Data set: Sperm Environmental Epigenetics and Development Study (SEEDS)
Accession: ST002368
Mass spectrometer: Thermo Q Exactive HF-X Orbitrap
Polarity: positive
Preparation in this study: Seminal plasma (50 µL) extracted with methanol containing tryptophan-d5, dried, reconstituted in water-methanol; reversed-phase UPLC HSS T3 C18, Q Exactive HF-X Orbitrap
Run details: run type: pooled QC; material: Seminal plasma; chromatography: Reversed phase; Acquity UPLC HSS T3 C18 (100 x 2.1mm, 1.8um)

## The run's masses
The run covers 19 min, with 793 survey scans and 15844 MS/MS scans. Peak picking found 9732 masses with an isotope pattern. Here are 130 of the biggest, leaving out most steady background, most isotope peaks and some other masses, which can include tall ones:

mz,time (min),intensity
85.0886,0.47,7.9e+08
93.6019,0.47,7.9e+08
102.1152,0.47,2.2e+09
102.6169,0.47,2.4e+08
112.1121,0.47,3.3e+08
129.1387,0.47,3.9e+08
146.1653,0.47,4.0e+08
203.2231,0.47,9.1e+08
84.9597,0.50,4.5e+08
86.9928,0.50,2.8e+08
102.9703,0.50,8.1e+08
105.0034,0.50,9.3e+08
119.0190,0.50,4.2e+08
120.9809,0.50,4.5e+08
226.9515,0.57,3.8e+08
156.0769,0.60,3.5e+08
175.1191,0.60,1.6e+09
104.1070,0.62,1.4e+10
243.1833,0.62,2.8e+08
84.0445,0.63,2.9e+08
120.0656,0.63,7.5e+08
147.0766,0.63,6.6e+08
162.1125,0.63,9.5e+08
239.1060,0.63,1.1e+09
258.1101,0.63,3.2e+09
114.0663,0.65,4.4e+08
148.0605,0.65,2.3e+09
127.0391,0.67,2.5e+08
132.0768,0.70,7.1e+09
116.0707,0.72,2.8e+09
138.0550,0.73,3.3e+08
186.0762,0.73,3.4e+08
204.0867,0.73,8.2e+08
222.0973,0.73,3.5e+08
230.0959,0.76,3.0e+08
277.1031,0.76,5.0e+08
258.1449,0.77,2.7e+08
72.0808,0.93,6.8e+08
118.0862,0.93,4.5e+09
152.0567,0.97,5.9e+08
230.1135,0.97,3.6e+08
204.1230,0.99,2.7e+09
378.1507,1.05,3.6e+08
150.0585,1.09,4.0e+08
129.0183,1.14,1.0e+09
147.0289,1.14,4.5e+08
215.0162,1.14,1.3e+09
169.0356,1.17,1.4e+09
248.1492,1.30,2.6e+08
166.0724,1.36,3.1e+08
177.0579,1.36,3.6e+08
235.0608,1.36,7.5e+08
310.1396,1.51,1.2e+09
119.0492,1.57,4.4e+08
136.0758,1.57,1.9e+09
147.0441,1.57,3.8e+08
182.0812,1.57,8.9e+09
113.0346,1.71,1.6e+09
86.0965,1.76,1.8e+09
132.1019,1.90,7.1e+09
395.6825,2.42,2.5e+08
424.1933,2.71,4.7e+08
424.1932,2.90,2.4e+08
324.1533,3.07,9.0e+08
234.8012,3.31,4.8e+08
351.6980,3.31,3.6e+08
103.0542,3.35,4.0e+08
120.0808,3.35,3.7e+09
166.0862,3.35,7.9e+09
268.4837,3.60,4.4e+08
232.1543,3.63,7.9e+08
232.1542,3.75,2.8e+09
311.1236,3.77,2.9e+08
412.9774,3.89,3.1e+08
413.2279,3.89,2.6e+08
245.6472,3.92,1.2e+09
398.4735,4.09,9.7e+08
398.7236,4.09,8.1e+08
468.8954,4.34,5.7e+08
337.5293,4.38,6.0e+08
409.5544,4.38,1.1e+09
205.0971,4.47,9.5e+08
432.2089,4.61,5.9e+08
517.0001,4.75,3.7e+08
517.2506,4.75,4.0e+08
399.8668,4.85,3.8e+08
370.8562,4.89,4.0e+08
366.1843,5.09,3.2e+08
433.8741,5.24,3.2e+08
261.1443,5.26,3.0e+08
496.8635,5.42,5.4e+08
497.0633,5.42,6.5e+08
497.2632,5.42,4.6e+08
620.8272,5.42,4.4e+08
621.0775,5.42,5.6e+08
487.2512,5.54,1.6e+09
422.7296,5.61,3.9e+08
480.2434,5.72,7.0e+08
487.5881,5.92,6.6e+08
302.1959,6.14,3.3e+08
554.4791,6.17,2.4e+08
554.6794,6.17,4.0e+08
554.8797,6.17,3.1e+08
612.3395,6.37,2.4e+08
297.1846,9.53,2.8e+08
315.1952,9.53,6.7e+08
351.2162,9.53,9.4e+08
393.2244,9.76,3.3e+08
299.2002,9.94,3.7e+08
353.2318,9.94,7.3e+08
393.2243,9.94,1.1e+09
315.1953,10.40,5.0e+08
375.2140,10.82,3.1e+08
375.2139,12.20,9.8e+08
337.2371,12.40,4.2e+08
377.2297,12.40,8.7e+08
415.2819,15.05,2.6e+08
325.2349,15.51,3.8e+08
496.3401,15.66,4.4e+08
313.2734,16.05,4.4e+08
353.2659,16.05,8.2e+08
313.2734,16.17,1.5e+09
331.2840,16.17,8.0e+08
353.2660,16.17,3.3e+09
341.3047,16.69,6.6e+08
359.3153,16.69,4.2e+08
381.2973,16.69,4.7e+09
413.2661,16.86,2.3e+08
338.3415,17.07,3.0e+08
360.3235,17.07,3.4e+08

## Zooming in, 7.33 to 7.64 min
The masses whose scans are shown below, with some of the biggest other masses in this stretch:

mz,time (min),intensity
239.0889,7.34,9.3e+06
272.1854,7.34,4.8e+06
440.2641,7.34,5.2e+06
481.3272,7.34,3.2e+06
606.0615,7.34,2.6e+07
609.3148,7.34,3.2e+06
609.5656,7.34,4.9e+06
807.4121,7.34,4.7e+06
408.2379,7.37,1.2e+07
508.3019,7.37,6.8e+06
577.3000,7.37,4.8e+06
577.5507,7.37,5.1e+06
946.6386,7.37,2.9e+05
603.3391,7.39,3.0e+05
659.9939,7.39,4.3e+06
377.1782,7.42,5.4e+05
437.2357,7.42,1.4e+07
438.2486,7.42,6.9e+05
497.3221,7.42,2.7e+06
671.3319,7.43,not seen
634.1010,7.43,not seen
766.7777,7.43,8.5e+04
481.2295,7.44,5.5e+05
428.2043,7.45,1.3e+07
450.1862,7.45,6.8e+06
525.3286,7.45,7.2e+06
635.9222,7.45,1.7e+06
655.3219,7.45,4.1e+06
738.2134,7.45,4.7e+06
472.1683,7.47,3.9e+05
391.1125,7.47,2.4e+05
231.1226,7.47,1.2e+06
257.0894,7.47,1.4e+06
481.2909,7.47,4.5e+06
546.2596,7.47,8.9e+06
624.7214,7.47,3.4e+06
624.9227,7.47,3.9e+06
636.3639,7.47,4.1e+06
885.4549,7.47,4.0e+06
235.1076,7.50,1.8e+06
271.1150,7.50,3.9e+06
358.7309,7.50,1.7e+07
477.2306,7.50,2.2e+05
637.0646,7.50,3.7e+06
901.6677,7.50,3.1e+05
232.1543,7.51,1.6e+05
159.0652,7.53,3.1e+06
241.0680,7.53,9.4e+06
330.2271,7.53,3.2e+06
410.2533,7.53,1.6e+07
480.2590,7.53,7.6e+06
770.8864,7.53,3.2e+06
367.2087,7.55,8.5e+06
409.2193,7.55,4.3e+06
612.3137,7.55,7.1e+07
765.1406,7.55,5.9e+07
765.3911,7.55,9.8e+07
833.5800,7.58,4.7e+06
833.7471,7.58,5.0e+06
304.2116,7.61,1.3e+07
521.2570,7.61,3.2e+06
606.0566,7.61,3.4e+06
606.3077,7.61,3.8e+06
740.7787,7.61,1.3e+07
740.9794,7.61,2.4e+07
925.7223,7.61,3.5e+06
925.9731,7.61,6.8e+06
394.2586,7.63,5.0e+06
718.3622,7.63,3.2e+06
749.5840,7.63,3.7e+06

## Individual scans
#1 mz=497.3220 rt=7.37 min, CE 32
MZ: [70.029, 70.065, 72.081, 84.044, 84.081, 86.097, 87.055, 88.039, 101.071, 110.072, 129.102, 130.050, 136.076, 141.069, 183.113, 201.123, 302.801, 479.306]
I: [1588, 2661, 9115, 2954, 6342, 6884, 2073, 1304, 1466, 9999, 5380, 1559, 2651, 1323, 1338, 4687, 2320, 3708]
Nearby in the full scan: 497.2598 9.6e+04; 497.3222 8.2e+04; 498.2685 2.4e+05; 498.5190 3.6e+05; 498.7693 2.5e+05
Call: Best ion formula, uncertain: C26H45N2O7+. This ion alone may not settle the call. Confidence 0.85. The spectrum may be mixed.
Peak assignments: 70.029: C3H4NO+; 70.065: C4H8N+; 72.081: C4H10N+; 84.044: C4H6NO+; 84.081: C5H10N+; 86.097: C5H12N+; 87.055: C3H7N2O+; 88.039: C3H6NO2+; 101.071: C4H9N2O+; 129.102: C6H13N2O+; 130.050: C5H8NO3+; 136.076: C8H10NO+; 141.069: C11H9+; 183.113: C9H15N2O2+; 201.123: C9H17N2O3+

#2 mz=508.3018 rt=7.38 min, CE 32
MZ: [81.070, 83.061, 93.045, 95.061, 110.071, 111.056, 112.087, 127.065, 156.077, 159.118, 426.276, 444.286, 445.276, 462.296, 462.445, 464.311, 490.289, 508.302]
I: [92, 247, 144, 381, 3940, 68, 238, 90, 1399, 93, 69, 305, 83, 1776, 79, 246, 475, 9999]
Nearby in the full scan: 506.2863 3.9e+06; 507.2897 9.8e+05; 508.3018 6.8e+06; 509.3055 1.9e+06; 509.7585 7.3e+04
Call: Best ion formula, uncertain: C26H42N3O7+. Confidence 0.75.
Peak assignments: 83.061: C4H7N2+; 95.061: C5H7N2+; 110.071: C5H8N3+; 112.087: C5H10N3+; 156.077: C6H10N3O2+; 444.286: C25H38N3O4+ (CH2O2 + H2O lost); 462.296: C25H40N3O5+ (CH2O2 lost); 464.311: C25H42N3O5+ (CO2 lost); 508.302: C26H42N3O7+ (precursor)

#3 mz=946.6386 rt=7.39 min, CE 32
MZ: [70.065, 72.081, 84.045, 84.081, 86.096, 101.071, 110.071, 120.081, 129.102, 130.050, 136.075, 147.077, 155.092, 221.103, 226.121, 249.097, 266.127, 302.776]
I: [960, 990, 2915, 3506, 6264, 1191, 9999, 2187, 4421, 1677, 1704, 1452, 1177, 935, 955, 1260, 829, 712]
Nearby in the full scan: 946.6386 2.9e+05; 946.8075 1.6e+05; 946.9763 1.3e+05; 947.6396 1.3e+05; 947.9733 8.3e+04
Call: Small ions: 147.077 C5H11N2O3+, 130.050 C5H8NO3+, 129.102 C6H13N2O+, 120.081 C8H10N+, 110.071 C5H8N3+, 101.071 C4H9N2O+, 86.096 C5H12N+, 84.081 C5H10N+, 84.045 C4H6NO+, 72.081 C4H10N+, 70.065 C4H8N+. Formula: undetermined. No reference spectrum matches. The spectrum may be mixed.

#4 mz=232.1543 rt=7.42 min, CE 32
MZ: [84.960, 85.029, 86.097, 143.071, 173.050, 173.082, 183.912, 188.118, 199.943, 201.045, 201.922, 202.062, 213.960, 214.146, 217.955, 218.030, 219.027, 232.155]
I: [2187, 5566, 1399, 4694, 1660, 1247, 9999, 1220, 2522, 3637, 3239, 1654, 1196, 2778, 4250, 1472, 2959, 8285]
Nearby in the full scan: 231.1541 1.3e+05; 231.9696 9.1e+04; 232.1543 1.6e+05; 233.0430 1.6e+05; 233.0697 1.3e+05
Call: Best ion formula, uncertain: C11H22NO4+. Much of the strong signal is not assigned to this ion. The spectrum may be mixed.

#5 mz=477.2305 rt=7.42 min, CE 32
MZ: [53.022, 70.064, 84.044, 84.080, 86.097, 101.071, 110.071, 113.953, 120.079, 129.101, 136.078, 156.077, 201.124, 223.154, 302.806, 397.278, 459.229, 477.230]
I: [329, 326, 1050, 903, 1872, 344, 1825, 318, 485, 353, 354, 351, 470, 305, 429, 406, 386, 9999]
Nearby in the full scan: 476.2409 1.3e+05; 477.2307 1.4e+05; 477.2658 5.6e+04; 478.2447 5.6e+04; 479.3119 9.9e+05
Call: Small ions: 156.077 C6H10N3O2+, 110.071 C5H8N3+, 101.071 C4H9N2O+, 86.097 C5H12N+, 84.080 C5H10N+, 84.044 C4H6NO+. Formula: undetermined. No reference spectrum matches.

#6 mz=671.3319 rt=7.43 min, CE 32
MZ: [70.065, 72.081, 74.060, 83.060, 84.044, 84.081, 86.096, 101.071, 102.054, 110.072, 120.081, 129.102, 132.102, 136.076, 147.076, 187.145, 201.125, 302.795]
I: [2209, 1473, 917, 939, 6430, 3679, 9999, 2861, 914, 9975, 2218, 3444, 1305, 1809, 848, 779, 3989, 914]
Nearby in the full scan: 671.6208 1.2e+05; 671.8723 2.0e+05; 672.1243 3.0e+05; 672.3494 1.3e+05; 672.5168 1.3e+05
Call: Small ions: 147.076 C5H11N2O3+, 136.076 C8H10NO+, 129.102 C6H13N2O+, 120.081 C8H10N+, 110.072 C5H8N3+, 101.071 C4H9N2O+, 86.096 C5H12N+, 84.081 C5H10N+, 84.044 C4H6NO+, 83.060 C4H7N2+, 74.060 C3H8NO+, 72.081 C4H10N+, 70.065 C4H8N+. Formula: undetermined. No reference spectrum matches.

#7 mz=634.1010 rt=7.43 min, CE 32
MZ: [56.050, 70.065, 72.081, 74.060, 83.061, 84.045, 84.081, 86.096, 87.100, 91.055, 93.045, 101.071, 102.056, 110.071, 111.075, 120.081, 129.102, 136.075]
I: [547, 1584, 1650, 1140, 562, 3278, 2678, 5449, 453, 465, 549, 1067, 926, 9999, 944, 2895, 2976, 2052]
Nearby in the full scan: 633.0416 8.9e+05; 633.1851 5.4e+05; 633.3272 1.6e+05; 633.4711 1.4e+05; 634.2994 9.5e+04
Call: Small ions: 129.102 C6H13N2O+, 120.081 C8H10N+, 110.071 C5H8N3+, 101.071 C4H9N2O+, 93.045 C5H5N2+, 86.096 C5H12N+, 84.081 C5H10N+, 84.045 C4H6NO+, 83.061 C4H7N2+, 74.060 C3H8NO+, 72.081 C4H10N+, 70.065 C4H8N+, 56.050 C3H6N+. Formula: undetermined. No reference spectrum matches.

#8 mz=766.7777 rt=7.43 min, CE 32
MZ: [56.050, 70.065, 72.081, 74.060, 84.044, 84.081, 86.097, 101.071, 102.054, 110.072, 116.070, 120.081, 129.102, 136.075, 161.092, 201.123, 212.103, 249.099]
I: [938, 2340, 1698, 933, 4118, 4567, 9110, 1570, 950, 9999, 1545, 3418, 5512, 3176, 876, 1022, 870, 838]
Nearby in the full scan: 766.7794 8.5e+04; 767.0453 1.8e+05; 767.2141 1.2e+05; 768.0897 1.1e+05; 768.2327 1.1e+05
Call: Small ions: 136.075 C8H10NO+, 129.102 C6H13N2O+, 120.081 C8H10N+, 116.070 C5H10NO2+, 110.072 C5H8N3+, 101.071 C4H9N2O+, 86.097 C5H12N+, 84.081 C5H10N+, 84.044 C4H6NO+, 74.060 C3H8NO+, 72.081 C4H10N+, 70.065 C4H8N+, 56.050 C3H6N+. Formula: undetermined. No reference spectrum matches. The spectrum may be mixed.

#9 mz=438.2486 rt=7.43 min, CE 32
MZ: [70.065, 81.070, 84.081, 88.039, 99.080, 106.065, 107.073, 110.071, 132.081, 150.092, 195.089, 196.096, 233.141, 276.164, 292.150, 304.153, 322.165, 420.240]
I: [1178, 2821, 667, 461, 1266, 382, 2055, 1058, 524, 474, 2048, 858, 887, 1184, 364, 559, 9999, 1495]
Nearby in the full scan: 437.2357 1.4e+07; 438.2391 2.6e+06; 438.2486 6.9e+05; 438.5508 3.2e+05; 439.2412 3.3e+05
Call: Small ions: 132.081 C9H10N+, 110.071 C5H8N3+, 84.081 C5H10N+, 81.070 C6H9+, 70.065 C4H8N+. Formula: undetermined. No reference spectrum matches. The spectrum may be mixed.

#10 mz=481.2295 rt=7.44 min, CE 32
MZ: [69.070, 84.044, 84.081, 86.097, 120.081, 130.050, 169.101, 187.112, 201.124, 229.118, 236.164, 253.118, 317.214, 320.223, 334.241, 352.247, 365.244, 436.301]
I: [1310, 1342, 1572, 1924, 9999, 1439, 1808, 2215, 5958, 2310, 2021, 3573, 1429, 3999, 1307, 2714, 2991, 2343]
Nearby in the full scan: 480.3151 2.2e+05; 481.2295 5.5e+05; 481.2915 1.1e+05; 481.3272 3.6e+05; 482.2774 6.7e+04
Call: Ion C22H33N4O8+, likely [M+H]+ of C22H32N4O8; structure open. Confidence 1.00. Likely class: Polypeptides.
Peak assignments: 69.070: C5H9+; 84.044: C4H6NO+; 84.081: C5H10N+; 86.097: C5H12N+; 120.081: C8H10N+; 130.050: C5H8NO3+; 169.101: C13H13+; 187.112: C13H15O+; 201.124: C9H17N2O3+; 229.118: C10H17N2O4+; 236.164: C14H22NO2+; 253.118: C12H17N2O4+; 320.223: C19H30NO3+; 365.244: C20H33N2O4+

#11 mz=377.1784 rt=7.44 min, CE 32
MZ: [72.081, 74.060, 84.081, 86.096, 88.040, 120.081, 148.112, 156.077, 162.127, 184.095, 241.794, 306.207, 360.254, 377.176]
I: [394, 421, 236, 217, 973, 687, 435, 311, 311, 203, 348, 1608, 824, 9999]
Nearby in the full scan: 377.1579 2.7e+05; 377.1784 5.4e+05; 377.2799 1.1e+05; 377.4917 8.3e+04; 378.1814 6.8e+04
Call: Small ions: 162.127 C11H16N+, 156.077 C6H10N3O2+, 148.112 C10H14N+, 120.081 C8H10N+, 88.040 C3H6NO2+, 86.096 C5H12N+, 84.081 C5H10N+, 74.060 C3H8NO+, 72.081 C4H10N+. Formula: undetermined. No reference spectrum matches. The spectrum may be mixed.

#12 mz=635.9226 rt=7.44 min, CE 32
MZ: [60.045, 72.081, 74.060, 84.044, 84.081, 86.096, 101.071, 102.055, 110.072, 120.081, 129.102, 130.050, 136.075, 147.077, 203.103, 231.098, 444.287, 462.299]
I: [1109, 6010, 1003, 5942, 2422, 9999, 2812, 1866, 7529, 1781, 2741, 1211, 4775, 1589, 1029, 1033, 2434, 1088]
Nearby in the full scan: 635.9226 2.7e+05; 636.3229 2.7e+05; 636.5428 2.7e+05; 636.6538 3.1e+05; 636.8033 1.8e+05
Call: Small ions: 147.077 C5H11N2O3+, 130.050 C5H8NO3+, 129.102 C6H13N2O+, 120.081 C8H10N+, 110.072 C5H8N3+, 102.055 C4H8NO2+, 101.071 C4H9N2O+, 86.096 C5H12N+, 84.081 C5H10N+, 84.044 C4H6NO+, 74.060 C3H8NO+, 72.081 C4H10N+, 60.045 C2H6NO+. Formula: undetermined. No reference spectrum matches. The spectrum may be mixed.

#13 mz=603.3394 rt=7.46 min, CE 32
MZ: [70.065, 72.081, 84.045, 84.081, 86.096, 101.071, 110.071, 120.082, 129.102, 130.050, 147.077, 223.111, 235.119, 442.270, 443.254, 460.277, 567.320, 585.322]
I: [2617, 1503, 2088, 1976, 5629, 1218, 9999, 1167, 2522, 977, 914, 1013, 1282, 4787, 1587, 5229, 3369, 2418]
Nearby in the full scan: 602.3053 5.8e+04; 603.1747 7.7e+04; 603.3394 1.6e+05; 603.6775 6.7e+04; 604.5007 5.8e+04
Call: Losses from the precursor: 2 H2O to 567.320. Small ions: 147.077 C5H11N2O3+, 130.050 C5H8NO3+, 129.102 C6H13N2O+, 110.071 C5H8N3+, 101.071 C4H9N2O+, 86.096 C5H12N+, 84.081 C5H10N+, 84.045 C4H6NO+, 72.081 C4H10N+, 70.065 C4H8N+. Ranked ion formulas (unconfirmed): C31H47N4O8+ 0.22. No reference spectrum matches. The spectrum may be mixed.

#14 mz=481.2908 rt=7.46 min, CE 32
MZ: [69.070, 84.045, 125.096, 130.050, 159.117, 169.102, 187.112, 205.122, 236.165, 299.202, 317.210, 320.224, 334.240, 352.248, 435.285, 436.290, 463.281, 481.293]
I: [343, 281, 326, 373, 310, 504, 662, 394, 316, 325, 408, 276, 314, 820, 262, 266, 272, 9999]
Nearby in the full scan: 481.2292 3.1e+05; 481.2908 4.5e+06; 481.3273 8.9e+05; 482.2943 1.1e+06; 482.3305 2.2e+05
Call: The ion is C25H41N2O7+. Confidence 0.90.
Peak assignments: 69.070: C5H9+; 84.045: C4H6NO+; 125.096: C8H13O+; 130.050: C5H8NO3+; 159.117: C12H15+; 169.102: C13H13+; 187.112: C13H15O+; 205.122: C13H17O2+; 236.165: C14H22NO2+; 299.202: C20H27O2+; 317.210: C20H29O3+; 320.224: C22H28N2+•; 334.240: C23H30N2+•; 352.248: C20H34NO4+; 435.285: C24H39N2O5+ (CH2O2 lost); 463.281: C25H39N2O6+ (H2O lost); 481.293: C25H41N2O7+ (precursor)

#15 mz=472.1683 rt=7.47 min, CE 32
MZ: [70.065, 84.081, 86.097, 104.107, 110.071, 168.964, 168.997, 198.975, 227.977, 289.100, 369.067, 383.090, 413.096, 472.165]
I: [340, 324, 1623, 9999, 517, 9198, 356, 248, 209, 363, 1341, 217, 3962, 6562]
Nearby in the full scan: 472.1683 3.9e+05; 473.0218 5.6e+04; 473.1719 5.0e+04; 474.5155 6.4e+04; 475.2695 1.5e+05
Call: Losses from the precursor: C3H9N to 413.096. Small ions: 110.071 C5H8N3+, 104.107 C5H14NO+, 86.097 C5H12N+. Formula: undetermined. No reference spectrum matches.

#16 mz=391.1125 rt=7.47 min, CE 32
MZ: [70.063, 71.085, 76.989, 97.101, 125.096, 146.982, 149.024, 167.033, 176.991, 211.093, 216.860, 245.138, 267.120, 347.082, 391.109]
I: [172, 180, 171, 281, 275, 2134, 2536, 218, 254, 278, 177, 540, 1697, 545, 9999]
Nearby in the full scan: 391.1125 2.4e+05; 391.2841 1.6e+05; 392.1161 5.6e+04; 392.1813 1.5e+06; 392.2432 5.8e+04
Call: Small ions: 125.096 C8H13O+, 97.101 C7H13+, 71.085 C5H11+. Formula: undetermined. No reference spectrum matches. The spectrum may be mixed.

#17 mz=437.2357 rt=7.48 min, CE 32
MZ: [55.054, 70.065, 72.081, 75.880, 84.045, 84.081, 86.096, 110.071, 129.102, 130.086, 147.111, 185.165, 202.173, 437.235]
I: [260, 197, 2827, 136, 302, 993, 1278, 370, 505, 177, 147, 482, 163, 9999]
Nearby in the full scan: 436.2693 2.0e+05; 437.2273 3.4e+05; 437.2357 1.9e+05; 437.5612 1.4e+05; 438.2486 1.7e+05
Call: Small ions: 130.086 C6H12NO2+, 129.102 C6H13N2O+, 110.071 C5H8N3+, 86.096 C5H12N+, 84.081 C5H10N+, 84.045 C4H6NO+, 72.081 C4H10N+, 70.065 C4H8N+, 55.054 C4H7+. Formula: undetermined. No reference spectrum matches. The spectrum may be mixed.

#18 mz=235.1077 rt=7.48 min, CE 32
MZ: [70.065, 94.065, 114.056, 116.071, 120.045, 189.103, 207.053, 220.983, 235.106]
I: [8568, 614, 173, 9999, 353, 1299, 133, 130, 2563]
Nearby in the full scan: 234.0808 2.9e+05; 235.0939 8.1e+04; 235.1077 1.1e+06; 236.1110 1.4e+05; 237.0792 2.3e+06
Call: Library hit: O=C(O)C1CCCN1C(=O)Nc1ccccc1; C12H14N2O3; [M+H]+.
Peak assignments: 70.065: C4H8N+ pyrrolinium (proline/pyrrolidine immonium); 94.065: C6H8N+ from *Nc1ccccc1; 114.056: C5H8NO2+ from *N1CCCC1C(=O)O; 116.071: C5H10NO2+ from *N1CCCC1C(=O)O; 120.045: C7H6NO+ from *C(=O)Nc1ccccc1; 189.103: C11H13N2O+ (CH2O2 lost); 235.106: C12H15N2O3+ (precursor)

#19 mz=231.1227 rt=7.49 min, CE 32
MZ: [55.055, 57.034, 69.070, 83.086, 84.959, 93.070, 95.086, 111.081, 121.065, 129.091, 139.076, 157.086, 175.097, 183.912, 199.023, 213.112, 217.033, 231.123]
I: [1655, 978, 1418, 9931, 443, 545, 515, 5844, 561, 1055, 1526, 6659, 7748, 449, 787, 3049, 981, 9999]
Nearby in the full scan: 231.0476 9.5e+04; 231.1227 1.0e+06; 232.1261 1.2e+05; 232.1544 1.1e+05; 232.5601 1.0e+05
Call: The ion is C11H19O5+. Confidence 0.99.
Peak assignments: 55.055: C4H7+; 57.034: C3H5O+; 69.070: C5H9+; 83.086: C6H11+; 93.070: C7H9+; 95.086: C7H11+; 111.081: C7H11O+; 121.065: C8H9O+; 129.091: C7H13O2+; 139.076: C8H11O2+ (C3H8O3 lost); 157.086: C8H13O3+ (C3H6O2 lost); 175.097: C8H15O4+ (C3H4O lost); 213.112: C11H17O4+ (H2O lost); 231.123: C11H19O5+ (precursor)
Chance of each structure for C11H18O5 [M+H]+: 8-(oxiran-2-ylmethoxy)-8-oxooctanoic acid, O=C(O)CCCCCCC(=O)OCC1CO1, p=24%; O=C1CCCCCCC(=O)OC(CO)CO1 (in silico), p=3%; something else, p=73%

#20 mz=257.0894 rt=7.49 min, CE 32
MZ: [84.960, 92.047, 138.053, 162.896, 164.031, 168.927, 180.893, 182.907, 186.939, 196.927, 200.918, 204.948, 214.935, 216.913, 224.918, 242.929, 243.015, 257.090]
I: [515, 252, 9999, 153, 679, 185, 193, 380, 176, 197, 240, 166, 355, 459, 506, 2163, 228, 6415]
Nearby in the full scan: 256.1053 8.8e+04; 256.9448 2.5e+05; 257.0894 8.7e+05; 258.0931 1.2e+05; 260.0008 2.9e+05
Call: Best ion formula, uncertain: C12H14N2NaO3+. Confidence 0.51.
Peak assignments: 138.053: C5H9NNaO2+; 164.031: C6H7NNaO3+ (C6H7N lost); 257.090: C12H14N2NaO3+ (precursor)

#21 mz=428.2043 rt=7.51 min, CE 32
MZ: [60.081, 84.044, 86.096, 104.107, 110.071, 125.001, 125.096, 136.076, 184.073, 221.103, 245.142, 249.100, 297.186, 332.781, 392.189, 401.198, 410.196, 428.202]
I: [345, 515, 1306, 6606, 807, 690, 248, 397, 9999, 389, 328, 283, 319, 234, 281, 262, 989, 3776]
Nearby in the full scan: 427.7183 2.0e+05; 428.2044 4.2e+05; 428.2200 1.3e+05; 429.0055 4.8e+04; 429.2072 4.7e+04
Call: Likely the lipid LPC 9:1;O2 (C17H34NO9P, [M+H]+). Confidence 0.76.
Peak assignments: 84.044: C4H6NO+; 86.096: C5H12N+; 104.107: C5H14NO+; 125.001: C2H6O4P+; 184.073: C5H15NO4P+; 410.196: C17H33NO8P+ (H2O lost); 428.202: C17H35NO9P+ (precursor)

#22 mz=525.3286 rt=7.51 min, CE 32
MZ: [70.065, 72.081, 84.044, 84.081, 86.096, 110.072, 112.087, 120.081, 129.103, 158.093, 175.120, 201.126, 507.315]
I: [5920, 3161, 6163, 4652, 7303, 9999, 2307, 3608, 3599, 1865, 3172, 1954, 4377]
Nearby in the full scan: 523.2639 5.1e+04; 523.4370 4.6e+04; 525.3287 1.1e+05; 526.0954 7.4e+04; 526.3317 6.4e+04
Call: Ranked ion formulas (unconfirmed): C26H45N4O7+ 0.59. If right, neutral C26H44N4O7, [M+H]+. Under C26H45N4O7+: fragments: 175.120 C6H15N4O2+, 158.093 C6H12N3O2+, 129.103 C6H13N2O+, 120.081 C8H10N+, 112.087 C5H10N3+, 110.072 C5H8N3+, 86.096 C5H12N+, 84.081 C5H10N+, 84.044 C4H6NO+, 72.081 C4H10N+, 70.065 C4H8N+. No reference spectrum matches.

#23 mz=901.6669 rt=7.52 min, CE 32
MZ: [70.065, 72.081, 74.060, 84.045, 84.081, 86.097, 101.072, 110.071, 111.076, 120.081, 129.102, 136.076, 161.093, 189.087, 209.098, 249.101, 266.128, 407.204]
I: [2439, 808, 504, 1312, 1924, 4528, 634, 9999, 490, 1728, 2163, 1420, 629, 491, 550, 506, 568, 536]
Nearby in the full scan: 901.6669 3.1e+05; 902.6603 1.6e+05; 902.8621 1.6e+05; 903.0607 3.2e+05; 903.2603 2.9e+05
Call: Small ions: 136.076 C8H10NO+, 129.102 C6H13N2O+, 120.081 C8H10N+, 110.071 C5H8N3+, 86.097 C5H12N+, 84.081 C5H10N+, 84.045 C4H6NO+, 74.060 C3H8NO+, 72.081 C4H10N+, 70.065 C4H8N+. Formula: undetermined. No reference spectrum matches.

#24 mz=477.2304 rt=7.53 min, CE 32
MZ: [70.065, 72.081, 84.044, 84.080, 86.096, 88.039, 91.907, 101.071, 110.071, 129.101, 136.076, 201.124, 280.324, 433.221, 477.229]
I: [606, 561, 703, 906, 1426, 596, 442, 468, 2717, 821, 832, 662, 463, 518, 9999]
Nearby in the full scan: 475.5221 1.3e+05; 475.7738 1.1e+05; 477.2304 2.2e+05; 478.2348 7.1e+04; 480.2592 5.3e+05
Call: Small ions: 136.076 C8H10NO+, 110.071 C5H8N3+, 101.071 C4H9N2O+, 88.039 C3H6NO2+, 86.096 C5H12N+, 84.044 C4H6NO+, 72.081 C4H10N+, 70.065 C4H8N+. Formula: undetermined. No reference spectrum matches.

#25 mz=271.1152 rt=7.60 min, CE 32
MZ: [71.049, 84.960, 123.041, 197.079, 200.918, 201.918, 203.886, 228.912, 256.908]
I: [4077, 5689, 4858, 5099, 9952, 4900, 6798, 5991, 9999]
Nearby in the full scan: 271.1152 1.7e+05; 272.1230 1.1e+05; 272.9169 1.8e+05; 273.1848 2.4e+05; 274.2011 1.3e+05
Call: Best ion formula, uncertain: C11H20NaO6+. This ion alone may not settle the call.

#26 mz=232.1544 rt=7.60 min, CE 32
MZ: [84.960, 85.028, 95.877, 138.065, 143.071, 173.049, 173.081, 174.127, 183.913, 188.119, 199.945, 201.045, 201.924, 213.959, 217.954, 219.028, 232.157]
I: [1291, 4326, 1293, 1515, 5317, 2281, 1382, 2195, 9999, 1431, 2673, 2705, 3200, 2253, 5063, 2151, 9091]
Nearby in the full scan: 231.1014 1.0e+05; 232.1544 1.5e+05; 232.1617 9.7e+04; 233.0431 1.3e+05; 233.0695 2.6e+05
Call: Small ions: 85.028 C4H5O2+. Formula: undetermined. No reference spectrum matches. The spectrum may be mixed.

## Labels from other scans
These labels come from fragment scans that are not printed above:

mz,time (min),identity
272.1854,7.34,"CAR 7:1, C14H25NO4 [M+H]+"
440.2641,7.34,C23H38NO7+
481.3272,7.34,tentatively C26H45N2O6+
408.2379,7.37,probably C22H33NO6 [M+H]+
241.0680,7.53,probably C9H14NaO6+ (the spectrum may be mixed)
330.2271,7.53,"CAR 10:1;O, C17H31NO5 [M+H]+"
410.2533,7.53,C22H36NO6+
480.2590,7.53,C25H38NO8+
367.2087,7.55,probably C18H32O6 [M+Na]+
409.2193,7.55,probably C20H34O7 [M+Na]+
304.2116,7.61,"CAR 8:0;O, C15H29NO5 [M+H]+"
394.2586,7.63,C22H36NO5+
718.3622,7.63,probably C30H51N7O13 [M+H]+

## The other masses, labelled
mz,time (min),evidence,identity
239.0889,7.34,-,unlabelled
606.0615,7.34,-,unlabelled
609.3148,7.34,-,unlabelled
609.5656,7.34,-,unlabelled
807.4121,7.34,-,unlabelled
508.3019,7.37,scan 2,tentatively C26H42N3O7+
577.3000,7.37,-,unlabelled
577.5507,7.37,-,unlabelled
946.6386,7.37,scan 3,unlabelled
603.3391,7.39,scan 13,unlabelled
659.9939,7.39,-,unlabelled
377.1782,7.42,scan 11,unlabelled
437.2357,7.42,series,"likely a PEG-type polymer or detergent, in a series 44.026 Da apart in neutral mass"
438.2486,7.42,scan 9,unlabelled
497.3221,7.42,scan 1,tentatively C26H45N2O7+ (the spectrum may be mixed)
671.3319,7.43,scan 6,unlabelled
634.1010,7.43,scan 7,unlabelled
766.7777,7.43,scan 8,unlabelled
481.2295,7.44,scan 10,probably C22H32N4O8 [M+H]+
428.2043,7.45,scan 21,"likely LPC 9:1;O2, C17H34NO9P [M+H]+"
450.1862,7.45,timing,probably [M+Na]+ of the molecule that gives 428.2043 (likely LPC 9:1;O2)
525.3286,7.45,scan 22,unlabelled
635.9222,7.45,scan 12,unlabelled
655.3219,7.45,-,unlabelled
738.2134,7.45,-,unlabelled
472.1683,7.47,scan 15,unlabelled
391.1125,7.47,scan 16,unlabelled
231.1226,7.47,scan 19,C11H19O5+
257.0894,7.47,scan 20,tentatively C12H14N2NaO3+
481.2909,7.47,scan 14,C25H41N2O7+
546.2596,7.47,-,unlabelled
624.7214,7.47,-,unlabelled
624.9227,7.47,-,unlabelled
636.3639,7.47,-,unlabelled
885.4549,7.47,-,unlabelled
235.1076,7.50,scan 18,"putatively O=C(O)C1CCCN1C(=O)Nc1ccccc1, C12H14N2O3 [M+H]+"
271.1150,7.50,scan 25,tentatively C11H20NaO6+
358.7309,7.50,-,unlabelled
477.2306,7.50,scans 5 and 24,unlabelled
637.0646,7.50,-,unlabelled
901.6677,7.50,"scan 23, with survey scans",probably an isotope peak of 899.6678
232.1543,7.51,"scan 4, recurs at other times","tentatively C11H22NO4+ (the spectrum may be mixed) (perhaps background, or a peak's tail)"
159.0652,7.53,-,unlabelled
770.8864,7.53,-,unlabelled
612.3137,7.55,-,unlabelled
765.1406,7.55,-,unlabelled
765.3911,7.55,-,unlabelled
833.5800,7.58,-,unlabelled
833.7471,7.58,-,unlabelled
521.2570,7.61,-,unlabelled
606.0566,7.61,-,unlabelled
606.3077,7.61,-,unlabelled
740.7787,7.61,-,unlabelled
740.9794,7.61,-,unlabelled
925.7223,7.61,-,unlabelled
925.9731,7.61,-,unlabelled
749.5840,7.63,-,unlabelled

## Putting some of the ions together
- At 7.45 min, 2 masses probably come from one molecule, likely LPC 9:1;O2 (C17H34NO9P): 428.2043 [M+H]+ and 450.1862 [M+Na]+.